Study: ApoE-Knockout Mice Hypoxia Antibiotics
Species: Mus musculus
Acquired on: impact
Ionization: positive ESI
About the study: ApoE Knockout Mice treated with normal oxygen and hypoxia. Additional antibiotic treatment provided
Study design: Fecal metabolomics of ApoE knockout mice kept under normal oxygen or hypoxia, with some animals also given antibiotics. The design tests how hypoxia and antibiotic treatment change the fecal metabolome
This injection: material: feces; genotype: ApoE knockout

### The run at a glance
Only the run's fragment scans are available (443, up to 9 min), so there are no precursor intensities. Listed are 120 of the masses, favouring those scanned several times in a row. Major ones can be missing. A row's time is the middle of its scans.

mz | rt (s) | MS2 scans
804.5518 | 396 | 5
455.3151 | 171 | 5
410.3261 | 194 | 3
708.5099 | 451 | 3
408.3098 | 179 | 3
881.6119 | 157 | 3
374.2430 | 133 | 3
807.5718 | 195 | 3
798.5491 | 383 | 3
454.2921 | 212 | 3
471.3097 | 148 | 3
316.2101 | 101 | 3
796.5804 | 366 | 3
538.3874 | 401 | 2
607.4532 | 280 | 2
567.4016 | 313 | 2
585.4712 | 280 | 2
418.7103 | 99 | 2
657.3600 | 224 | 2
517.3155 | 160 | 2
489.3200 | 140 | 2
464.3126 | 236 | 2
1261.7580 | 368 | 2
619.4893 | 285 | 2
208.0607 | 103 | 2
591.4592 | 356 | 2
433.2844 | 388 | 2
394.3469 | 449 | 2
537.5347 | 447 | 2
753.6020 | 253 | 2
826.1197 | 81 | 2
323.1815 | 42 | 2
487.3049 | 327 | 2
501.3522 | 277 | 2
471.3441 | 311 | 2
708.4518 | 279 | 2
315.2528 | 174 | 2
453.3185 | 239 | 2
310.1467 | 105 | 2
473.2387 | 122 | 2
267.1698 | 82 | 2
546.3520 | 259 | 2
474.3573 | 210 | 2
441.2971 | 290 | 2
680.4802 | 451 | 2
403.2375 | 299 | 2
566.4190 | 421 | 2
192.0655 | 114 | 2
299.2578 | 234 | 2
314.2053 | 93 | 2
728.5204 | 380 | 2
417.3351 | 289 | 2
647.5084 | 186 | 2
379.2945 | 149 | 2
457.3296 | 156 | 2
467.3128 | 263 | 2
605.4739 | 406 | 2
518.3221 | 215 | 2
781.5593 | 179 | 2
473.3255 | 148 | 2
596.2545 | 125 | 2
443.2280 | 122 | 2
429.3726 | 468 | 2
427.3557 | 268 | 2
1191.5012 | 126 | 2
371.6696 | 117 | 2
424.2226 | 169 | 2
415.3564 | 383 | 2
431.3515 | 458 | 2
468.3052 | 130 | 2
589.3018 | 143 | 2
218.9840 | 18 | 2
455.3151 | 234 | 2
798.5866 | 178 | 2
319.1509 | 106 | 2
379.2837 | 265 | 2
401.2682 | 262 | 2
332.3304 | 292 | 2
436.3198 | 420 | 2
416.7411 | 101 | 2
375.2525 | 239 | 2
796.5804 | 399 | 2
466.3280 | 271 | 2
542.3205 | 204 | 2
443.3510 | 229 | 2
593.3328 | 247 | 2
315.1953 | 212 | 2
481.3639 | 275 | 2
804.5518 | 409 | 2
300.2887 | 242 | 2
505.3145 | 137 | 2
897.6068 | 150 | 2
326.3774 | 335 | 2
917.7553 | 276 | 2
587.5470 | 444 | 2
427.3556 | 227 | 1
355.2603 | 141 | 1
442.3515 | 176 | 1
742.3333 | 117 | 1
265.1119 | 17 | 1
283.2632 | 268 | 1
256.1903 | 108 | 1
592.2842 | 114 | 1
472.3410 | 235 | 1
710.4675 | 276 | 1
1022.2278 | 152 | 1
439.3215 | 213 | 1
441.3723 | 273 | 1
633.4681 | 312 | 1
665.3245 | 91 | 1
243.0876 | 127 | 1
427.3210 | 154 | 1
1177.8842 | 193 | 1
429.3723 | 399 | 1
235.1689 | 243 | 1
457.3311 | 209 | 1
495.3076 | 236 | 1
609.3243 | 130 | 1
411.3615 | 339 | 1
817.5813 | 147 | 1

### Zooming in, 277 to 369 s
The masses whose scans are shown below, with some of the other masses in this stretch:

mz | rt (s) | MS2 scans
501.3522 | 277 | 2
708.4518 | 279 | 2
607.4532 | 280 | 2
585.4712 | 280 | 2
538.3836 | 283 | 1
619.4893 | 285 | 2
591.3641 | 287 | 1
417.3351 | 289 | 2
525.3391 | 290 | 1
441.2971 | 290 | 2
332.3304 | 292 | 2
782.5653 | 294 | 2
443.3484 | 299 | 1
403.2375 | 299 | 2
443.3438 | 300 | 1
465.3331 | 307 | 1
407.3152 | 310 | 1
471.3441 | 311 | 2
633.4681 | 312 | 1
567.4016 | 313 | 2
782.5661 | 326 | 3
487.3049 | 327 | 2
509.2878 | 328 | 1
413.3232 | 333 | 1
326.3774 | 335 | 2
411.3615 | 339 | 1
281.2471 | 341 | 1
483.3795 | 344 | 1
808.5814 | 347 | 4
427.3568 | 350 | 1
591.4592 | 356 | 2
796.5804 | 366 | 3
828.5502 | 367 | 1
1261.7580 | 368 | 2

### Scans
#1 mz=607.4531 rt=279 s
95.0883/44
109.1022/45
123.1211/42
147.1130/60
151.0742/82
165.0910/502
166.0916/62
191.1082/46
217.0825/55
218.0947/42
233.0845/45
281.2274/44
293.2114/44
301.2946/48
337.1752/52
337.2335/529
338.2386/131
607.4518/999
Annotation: Tentative composition C34H64NaO7+.
Annotated peaks:
- m/z 151.0742 C9H11O2+
- m/z 165.0910 C10H13O2+
- m/z 281.2274 C21H29+
- m/z 293.2114 C18H29O3+
- m/z 337.2335 C18H34NaO4+
- m/z 607.4518 C34H64NaO7+ precursor

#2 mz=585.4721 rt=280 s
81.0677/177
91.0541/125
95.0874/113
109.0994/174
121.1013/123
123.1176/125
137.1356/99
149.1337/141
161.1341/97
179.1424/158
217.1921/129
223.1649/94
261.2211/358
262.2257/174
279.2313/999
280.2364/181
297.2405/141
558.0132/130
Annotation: Tentative composition C34H65O7+.
Annotated peaks:
- m/z 91.0541 C7H7+
- m/z 121.1013 C9H13+
- m/z 123.1176 C9H15+
- m/z 179.1424 C12H19O+
- m/z 261.2211 C18H29O+
- m/z 279.2313 C18H31O2+
- m/z 297.2405 C18H33O3+

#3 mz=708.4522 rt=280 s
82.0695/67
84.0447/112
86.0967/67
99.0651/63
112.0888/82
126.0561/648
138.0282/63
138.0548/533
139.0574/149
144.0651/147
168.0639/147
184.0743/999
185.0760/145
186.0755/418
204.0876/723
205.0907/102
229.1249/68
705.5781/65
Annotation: Fragments with one fitting formula: 144.0651 C6H10NO3+, 138.0548 C7H8NO2+, 86.0967 C5H12N+, 84.0447 C4H6NO+.

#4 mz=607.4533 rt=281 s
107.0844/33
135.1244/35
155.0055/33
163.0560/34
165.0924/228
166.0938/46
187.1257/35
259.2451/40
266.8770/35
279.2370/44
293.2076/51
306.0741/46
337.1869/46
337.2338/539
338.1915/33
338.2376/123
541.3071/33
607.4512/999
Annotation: Tentative composition C34H64NaO7+.
Annotated peaks:
- m/z 107.0844 C8H11+
- m/z 293.2076 C16H30NaO3+
- m/z 337.2338 C18H34NaO4+
- m/z 607.4512 C34H64NaO7+ precursor

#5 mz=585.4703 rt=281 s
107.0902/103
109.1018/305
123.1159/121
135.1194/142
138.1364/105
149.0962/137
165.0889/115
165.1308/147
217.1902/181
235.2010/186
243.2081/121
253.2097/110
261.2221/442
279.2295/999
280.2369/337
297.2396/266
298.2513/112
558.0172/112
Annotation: Tentative composition C34H65O7+. A better scan would help confirm this.

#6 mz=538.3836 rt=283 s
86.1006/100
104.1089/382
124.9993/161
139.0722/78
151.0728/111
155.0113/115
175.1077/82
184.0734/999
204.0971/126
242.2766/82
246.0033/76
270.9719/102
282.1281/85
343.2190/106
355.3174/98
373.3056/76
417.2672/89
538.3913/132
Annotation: Ion C27H57NO7P+, likely [M+H]+ of C27H56NO7P; structure open. Class: Glycerophospholipids.
Annotated peaks:
- m/z 124.9993 C2H6O4P+
- m/z 184.0734 C5H15NO4P+
- m/z 538.3913 C27H57NO7P+ precursor

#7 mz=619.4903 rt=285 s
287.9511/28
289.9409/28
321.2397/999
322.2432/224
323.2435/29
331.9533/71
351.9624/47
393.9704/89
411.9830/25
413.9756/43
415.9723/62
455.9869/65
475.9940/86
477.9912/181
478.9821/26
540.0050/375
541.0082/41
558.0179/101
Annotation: Ion formula C36H68NaO6+; adduct and structure open.
Annotated peaks:
- m/z 321.2397 C18H34NaO3+

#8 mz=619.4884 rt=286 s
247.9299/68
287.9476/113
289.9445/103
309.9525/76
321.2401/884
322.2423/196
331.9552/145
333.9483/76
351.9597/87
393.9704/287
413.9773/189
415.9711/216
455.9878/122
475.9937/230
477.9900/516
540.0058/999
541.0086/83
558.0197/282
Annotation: Ion formula C36H68NaO6+; adduct and structure open. Some main peaks are unassigned, so the spectrum may be mixed.

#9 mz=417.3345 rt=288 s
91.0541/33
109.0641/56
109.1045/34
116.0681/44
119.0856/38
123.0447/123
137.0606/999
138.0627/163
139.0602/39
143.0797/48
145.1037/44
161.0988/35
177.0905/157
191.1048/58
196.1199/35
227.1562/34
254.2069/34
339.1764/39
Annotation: Tentative composition C27H45O3+.

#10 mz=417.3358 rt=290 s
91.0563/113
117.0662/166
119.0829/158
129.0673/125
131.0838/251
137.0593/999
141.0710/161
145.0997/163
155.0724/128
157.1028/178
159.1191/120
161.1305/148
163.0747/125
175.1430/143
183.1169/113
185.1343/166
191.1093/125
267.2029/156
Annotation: Tentative composition C27H45O3+. Some main peaks are unassigned, so the spectrum may be mixed.

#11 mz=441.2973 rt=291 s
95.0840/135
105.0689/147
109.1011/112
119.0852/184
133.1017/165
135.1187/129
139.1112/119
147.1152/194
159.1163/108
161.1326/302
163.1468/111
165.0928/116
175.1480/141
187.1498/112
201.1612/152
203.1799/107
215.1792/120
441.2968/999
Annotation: Ion formula C26H42NaO4+; adduct and structure open. Another ion of the same compound would help confirm this.
Annotated peaks:
- m/z 105.0689 C8H9+
- m/z 109.1011 C8H13+
- m/z 119.0852 C9H11+
- m/z 133.1017 C10H13+
- m/z 139.1112 C9H15O+
- m/z 159.1163 C12H15+
- m/z 161.1326 C12H17+
- m/z 175.1480 C13H19+
- m/z 203.1799 C15H23+
- m/z 215.1792 C16H23+
- m/z 441.2968 C26H42NaO4+ precursor

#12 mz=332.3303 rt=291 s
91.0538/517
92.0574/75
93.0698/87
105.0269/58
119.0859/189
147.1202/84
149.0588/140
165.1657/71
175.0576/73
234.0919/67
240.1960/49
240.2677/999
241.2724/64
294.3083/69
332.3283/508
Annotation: Candidate ion formulas, none certain: C23H42N+ 0.74. Assuming C23H42N+: assigned ions: 240.2677 C16H34N+, 119.0859 C9H11+, 93.0698 C7H9+, 91.0538 C7H7+.

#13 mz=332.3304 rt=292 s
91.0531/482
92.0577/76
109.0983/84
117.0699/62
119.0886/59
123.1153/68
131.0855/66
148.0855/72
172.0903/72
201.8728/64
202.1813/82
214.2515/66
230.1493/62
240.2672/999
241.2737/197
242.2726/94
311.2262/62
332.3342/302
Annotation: Likely Benzyl-dimethyl-tetradecylammonium, CCCCCCCCCCCCCC[N+](C)(C)Cc1ccccc1 or a close isomer (C23H42N, [M]+). Class: Benzene and substituted derivatives. A better scan would help confirm this.
Annotated peaks:
- m/z 91.0531 C7H7+
- m/z 117.0699 C9H9+
- m/z 131.0855 C10H11+
- m/z 214.2515 C14H32N+
- m/z 240.2672 C16H34N+ (C7H8 lost)
- m/z 332.3342 C23H42N+ precursor

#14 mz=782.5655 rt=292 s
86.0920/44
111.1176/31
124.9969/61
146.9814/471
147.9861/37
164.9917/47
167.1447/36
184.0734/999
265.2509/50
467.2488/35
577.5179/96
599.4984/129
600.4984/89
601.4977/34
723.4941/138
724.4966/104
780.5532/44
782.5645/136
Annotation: Ion formula C42H82NNaO8P+; adduct and structure open.
Annotated peaks:
- m/z 146.9814 C2H5NaO4P+
- m/z 164.9917 C2H7NaO5P+
- m/z 599.4984 C37H68NaO4+
- m/z 600.4984 C36H67NNaO4+
- m/z 723.4941 C39H73NaO8P+ (C3H9N lost)
- m/z 782.5645 C42H82NNaO8P+ precursor

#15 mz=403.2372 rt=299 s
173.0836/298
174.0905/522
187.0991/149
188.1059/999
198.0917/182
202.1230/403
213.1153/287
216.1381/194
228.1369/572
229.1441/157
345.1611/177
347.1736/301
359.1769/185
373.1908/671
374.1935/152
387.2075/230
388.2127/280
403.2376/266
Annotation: Neutral losses: C4H8 to 347.1736. Candidate ion formulas, none certain: C26H31N2O2+ 0.79. Assuming C26H31N2O2+: assigned product ions: 387.2075 C25H27N2O2+, 373.1908 C24H25N2O2+, 359.1769 C23H23N2O2+, 347.1736 C22H23N2O2+, 345.1611 C22H21N2O2+, 228.1369 C15H18NO+, 216.1381 C14H18NO+, 202.1230 C13H16NO+, 198.0917 C13H12NO+, 188.1059 C12H14NO+, 174.0905 C11H12NO+.

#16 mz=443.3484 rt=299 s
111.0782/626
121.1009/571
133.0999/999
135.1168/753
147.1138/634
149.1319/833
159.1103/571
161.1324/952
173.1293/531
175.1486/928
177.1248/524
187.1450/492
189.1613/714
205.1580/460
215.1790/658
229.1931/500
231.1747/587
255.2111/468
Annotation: Tentative composition C27H48NaO3+. Class: Steroids and steroid derivatives.
Annotated peaks:
- m/z 111.0782 C5H12NaO+
- m/z 121.1009 C9H13+
- m/z 135.1168 C10H15+
- m/z 149.1319 C11H17+
- m/z 161.1324 C12H17+
- m/z 175.1486 C13H19+
- m/z 177.1248 C10H18NaO+
- m/z 205.1580 C14H21O+
- m/z 215.1790 C16H23+
- m/z 231.1747 C16H23O+
Candidates for C27H48O3 [M+Na]+, with the chance of each:
- 5beta-cholestane-3alpha,7alpha,24-triol, CC(C)C(O)CCC(C)C1CCC2C3C(O)CC4CC(O)CCC4(C)C3CCC12C 10%
- 5beta-Cholestane-3beta,7alpha,25-triol, CC(CCCC(C)(C)O)C1CCC2C3C(O)CC4CC(O)CCC4(C)C3CCC12C 5%
- something else 85%

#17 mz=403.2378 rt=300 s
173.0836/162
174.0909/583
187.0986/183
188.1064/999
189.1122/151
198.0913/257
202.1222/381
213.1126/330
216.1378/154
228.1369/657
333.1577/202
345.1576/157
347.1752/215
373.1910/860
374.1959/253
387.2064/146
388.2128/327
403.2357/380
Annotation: Neutral losses: C4H8 to 347.1752.

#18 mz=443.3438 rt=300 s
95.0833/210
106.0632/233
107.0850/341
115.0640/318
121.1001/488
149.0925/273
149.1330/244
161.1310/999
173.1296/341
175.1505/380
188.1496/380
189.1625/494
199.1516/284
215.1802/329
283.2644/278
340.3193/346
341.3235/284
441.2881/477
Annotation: Fragments with one fitting formula: 149.1330 C11H17+, 121.1001 C9H13+, 107.0850 C8H11+.

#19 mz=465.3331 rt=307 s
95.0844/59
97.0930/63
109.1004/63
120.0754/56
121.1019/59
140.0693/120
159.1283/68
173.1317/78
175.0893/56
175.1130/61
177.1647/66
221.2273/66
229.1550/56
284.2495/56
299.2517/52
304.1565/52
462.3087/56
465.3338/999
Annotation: Ion formula C29H46NaO3+; adduct and structure open. Another ion of the same compound would help confirm this.

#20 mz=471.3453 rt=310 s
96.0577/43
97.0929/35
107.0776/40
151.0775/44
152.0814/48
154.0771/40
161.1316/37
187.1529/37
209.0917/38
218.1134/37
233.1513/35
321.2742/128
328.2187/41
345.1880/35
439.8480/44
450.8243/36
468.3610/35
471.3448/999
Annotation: Fragments with one fitting formula: 161.1316 C12H17+, 152.0814 C7H10N3O+.

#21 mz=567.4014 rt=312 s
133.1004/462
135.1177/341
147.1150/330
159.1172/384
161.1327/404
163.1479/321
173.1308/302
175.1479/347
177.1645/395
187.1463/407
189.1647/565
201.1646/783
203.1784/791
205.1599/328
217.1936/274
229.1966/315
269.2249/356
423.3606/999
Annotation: Tentative composition C36H55O5+.
Annotated peaks:
- m/z 133.1004 C10H13+
- m/z 159.1172 C12H15+
- m/z 161.1327 C12H17+
- m/z 163.1479 C12H19+
- m/z 175.1479 C13H19+
- m/z 177.1645 C13H21+
- m/z 201.1646 C15H21+
- m/z 203.1784 C15H23+
- m/z 217.1936 C16H25+
- m/z 269.2249 C20H29+
- m/z 423.3606 C30H47O+
Candidates for C36H56O6 [M+H-H2O]+, with the chance of each:
- CC1=C(O)C(=O)CC(OC2CC(C)(C)CC3C4=CCC5C6(C)CCC(O)C(C)(CO)C6CCC5(C)C4(C)CCC23C)O1 14%
- something else 86%

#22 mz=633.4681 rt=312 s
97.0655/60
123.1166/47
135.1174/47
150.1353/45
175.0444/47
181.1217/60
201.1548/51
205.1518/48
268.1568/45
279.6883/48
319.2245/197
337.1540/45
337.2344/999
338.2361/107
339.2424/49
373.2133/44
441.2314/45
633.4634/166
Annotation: Tentative composition C36H66NaO7+.
Annotated peaks:
- m/z 97.0655 C6H9O+
- m/z 123.1166 C9H15+
- m/z 135.1174 C10H15+
- m/z 181.1217 C11H17O2+
- m/z 337.2344 C18H34NaO4+
- m/z 633.4634 C36H66NaO7+ precursor
Candidates for C36H66O7 [M+Na]+, with the chance of each:
- CCCCCC=CCC(O)C(O)CCCCCCCC(=O)OC(CCCCCCCC(=O)O)C(O)CC=CCCCCC (in silico) 6%
- CCCCCC=CCC(O)C(O)CCCCCCCC(=O)OC(CC=CCCCCC)C(O)CCCCCCCC(=O)O (in silico) 3%
- CCCCCCC(O)CC=CCCCCCCC(O)C(=O)OC(CCCCCCC=CCC(O)CCCCCC)C(=O)O (in silico) 3%
- something else 88%

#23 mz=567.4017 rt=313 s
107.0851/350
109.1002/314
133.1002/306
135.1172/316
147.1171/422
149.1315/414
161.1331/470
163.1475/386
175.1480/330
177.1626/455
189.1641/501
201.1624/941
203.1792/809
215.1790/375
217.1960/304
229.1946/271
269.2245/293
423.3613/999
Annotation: Tentative composition C36H55O5+. Class: Prenol lipids.
Annotated peaks:
- m/z 107.0851 C8H11+
- m/z 109.1002 C8H13+
- m/z 133.1002 C10H13+
- m/z 135.1172 C10H15+
- m/z 147.1171 C11H15+
- m/z 149.1315 C11H17+
- m/z 161.1331 C12H17+
- m/z 163.1475 C12H19+
- m/z 175.1480 C13H19+
- m/z 177.1626 C13H21+
- m/z 189.1641 C14H21+
- m/z 201.1624 C15H21+
- m/z 203.1792 C15H23+
- m/z 215.1790 C16H23+
- m/z 217.1960 C16H25+
- m/z 229.1946 C17H25+
- m/z 269.2245 C20H29+
- m/z 423.3613 C30H47O+

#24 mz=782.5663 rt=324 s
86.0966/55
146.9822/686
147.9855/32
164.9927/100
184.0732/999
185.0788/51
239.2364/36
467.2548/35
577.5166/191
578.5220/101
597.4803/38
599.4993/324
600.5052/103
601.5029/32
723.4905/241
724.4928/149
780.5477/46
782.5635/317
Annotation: Ion formula C42H82NNaO8P+; adduct and structure open.
Annotated peaks:
- m/z 86.0966 C5H12N+
- m/z 146.9822 C2H5NaO4P+
- m/z 164.9927 C2H7NaO5P+
- m/z 723.4905 C39H73NaO8P+ (C3H9N lost)
- m/z 782.5635 C42H82NNaO8P+ precursor

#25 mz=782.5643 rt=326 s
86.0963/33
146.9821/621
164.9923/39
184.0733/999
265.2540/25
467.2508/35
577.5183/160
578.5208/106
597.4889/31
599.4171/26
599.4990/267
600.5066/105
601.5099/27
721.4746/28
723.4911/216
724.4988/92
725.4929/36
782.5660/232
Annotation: Ion formula C42H82NNaO8P+; adduct and structure open.
Annotated peaks:
- m/z 146.9821 C2H5NaO4P+
- m/z 600.5066 C33H72NNaO4P+
- m/z 723.4911 C39H73NaO8P+ (C3H9N lost)
- m/z 782.5660 C42H82NNaO8P+ precursor

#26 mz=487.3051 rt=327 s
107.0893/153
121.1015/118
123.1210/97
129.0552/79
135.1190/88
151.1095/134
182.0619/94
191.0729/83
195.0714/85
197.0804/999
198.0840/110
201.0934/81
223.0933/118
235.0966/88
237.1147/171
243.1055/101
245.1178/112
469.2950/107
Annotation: Ion formula C29H43O6+; adduct and structure open.
Annotated peaks:
- m/z 121.1015 C9H13+
- m/z 129.0552 C6H9O3+
- m/z 197.0804 C10H13O4+
- m/z 235.0966 C13H15O4+
- m/z 245.1178 C15H17O3+
- m/z 469.2950 C29H41O5+ (H2O lost)

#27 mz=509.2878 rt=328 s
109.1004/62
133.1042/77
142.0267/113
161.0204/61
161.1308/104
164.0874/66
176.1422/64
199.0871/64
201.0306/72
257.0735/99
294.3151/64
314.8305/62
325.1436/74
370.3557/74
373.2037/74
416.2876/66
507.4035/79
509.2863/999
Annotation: Tentative composition C29H42NaO6+. A better scan would help confirm this.

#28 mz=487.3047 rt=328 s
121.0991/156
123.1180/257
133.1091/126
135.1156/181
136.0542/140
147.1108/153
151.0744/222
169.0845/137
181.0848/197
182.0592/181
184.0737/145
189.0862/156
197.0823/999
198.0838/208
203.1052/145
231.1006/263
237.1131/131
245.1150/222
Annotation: Ion formula C29H43O6+; adduct and structure open. A better scan would help confirm this.

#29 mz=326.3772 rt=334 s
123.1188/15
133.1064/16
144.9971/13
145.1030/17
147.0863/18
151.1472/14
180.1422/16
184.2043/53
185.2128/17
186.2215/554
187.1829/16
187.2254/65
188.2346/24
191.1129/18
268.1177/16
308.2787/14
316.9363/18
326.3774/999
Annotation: Tentatively Didecyl-dimethylammonium, CCCCCCCCCC[N+](C)(C)CCCCCCCCCC or a related isomer (C22H48N, [M]+). A better scan would help confirm this.
Annotated peaks:
- m/z 186.2215 C12H28N+
- m/z 326.3774 C22H48N+ precursor

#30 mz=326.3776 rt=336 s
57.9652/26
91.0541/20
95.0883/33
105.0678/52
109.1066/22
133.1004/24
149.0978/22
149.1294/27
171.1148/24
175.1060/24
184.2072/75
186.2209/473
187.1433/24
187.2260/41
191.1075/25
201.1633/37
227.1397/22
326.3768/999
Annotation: Likely Didecyl-dimethylammonium, CCCCCCCCCC[N+](C)(C)CCCCCCCCCC or a close isomer (C22H48N, [M]+).
Annotated peaks:
- m/z 186.2209 C12H28N+
- m/z 326.3768 C22H48N+ precursor
Candidates for C22H48N [M]+, with the chance of each:
- Didecyl-dimethylammonium, CCCCCCCCCC[N+](C)(C)CCCCCCCCCC 34%
- something else 66%

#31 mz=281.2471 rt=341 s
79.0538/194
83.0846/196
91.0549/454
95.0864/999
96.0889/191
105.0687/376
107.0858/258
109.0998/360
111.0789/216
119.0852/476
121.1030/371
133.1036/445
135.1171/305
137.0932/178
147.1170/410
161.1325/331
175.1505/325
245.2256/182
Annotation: Ion formula C18H33O2+; adduct and structure open.

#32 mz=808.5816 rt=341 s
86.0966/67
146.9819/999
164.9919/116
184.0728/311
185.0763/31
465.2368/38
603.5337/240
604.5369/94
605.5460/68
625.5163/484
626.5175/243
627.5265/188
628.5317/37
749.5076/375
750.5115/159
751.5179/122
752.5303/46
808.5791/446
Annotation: Ion formula C44H84NNaO8P+; adduct and structure open. Class: Glycerophospholipids.
Annotated peaks:
- m/z 86.0966 C5H12N+
- m/z 146.9819 C2H5NaO4P+
- m/z 164.9919 C2H7NaO5P+
- m/z 749.5076 C41H75NaO8P+ (C3H9N lost)
- m/z 808.5791 C44H84NNaO8P+ precursor

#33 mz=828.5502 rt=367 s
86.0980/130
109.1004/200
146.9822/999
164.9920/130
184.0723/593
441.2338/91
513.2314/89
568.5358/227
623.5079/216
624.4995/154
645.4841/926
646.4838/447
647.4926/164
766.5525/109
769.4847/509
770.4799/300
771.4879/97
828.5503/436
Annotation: Likely the lipid PC 38:6 (C46H80NO8P, [M+Na]+).
Annotated peaks:
- m/z 109.1004 C8H13+
- m/z 146.9822 C2H5NaO4P+
- m/z 164.9920 C2H7NaO5P+
- m/z 624.4995 C40H66NO4+
- m/z 766.5525 C45H78NNaO5P+ (CH2O3 lost)
- m/z 828.5503 C46H80NNaO8P+ precursor

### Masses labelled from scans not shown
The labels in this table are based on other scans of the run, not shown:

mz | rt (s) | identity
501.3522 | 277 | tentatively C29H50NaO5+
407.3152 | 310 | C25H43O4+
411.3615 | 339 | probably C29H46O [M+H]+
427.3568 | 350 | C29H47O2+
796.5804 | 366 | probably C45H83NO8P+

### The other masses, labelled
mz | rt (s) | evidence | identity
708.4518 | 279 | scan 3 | no label
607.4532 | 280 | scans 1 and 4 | tentatively C34H64NaO7+
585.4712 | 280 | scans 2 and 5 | tentatively C34H65O7+
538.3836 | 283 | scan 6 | probably C27H56NO7P [M+H]+
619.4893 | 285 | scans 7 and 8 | C36H68NaO6+
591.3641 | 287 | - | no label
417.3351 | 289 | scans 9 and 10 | tentatively C27H45O3+
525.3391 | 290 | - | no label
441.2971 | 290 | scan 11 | probably C26H42NaO4+
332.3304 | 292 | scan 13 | likely Benzyl-dimethyl-tetradecylammonium or an isomer, C23H42N [M]+, usually a lab contaminant
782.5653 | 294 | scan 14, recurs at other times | C42H82NNaO8P+ (perhaps background, or a peak's tail)
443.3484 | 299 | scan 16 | tentatively C27H48NaO3+
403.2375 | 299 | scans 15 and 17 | no label
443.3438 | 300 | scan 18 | no label
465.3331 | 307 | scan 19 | probably C29H46NaO3+
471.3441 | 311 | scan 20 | no label
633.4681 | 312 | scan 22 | tentatively C36H66NaO7+
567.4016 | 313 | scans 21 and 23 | tentatively C36H55O5+
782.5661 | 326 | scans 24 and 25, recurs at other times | C42H82NNaO8P+ (perhaps background, or a peak's tail)
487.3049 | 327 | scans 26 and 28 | C29H43O6+
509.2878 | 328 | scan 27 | tentatively C29H42NaO6+
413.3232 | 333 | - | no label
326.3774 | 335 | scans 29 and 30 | likely Didecyl-dimethylammonium or an isomer, C22H48N [M]+, usually a lab contaminant
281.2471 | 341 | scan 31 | probably C18H33O2+
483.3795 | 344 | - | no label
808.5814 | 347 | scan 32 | C44H84NNaO8P+
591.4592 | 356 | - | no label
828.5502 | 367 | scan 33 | likely PC 38:6, C46H80NO8P [M+Na]+
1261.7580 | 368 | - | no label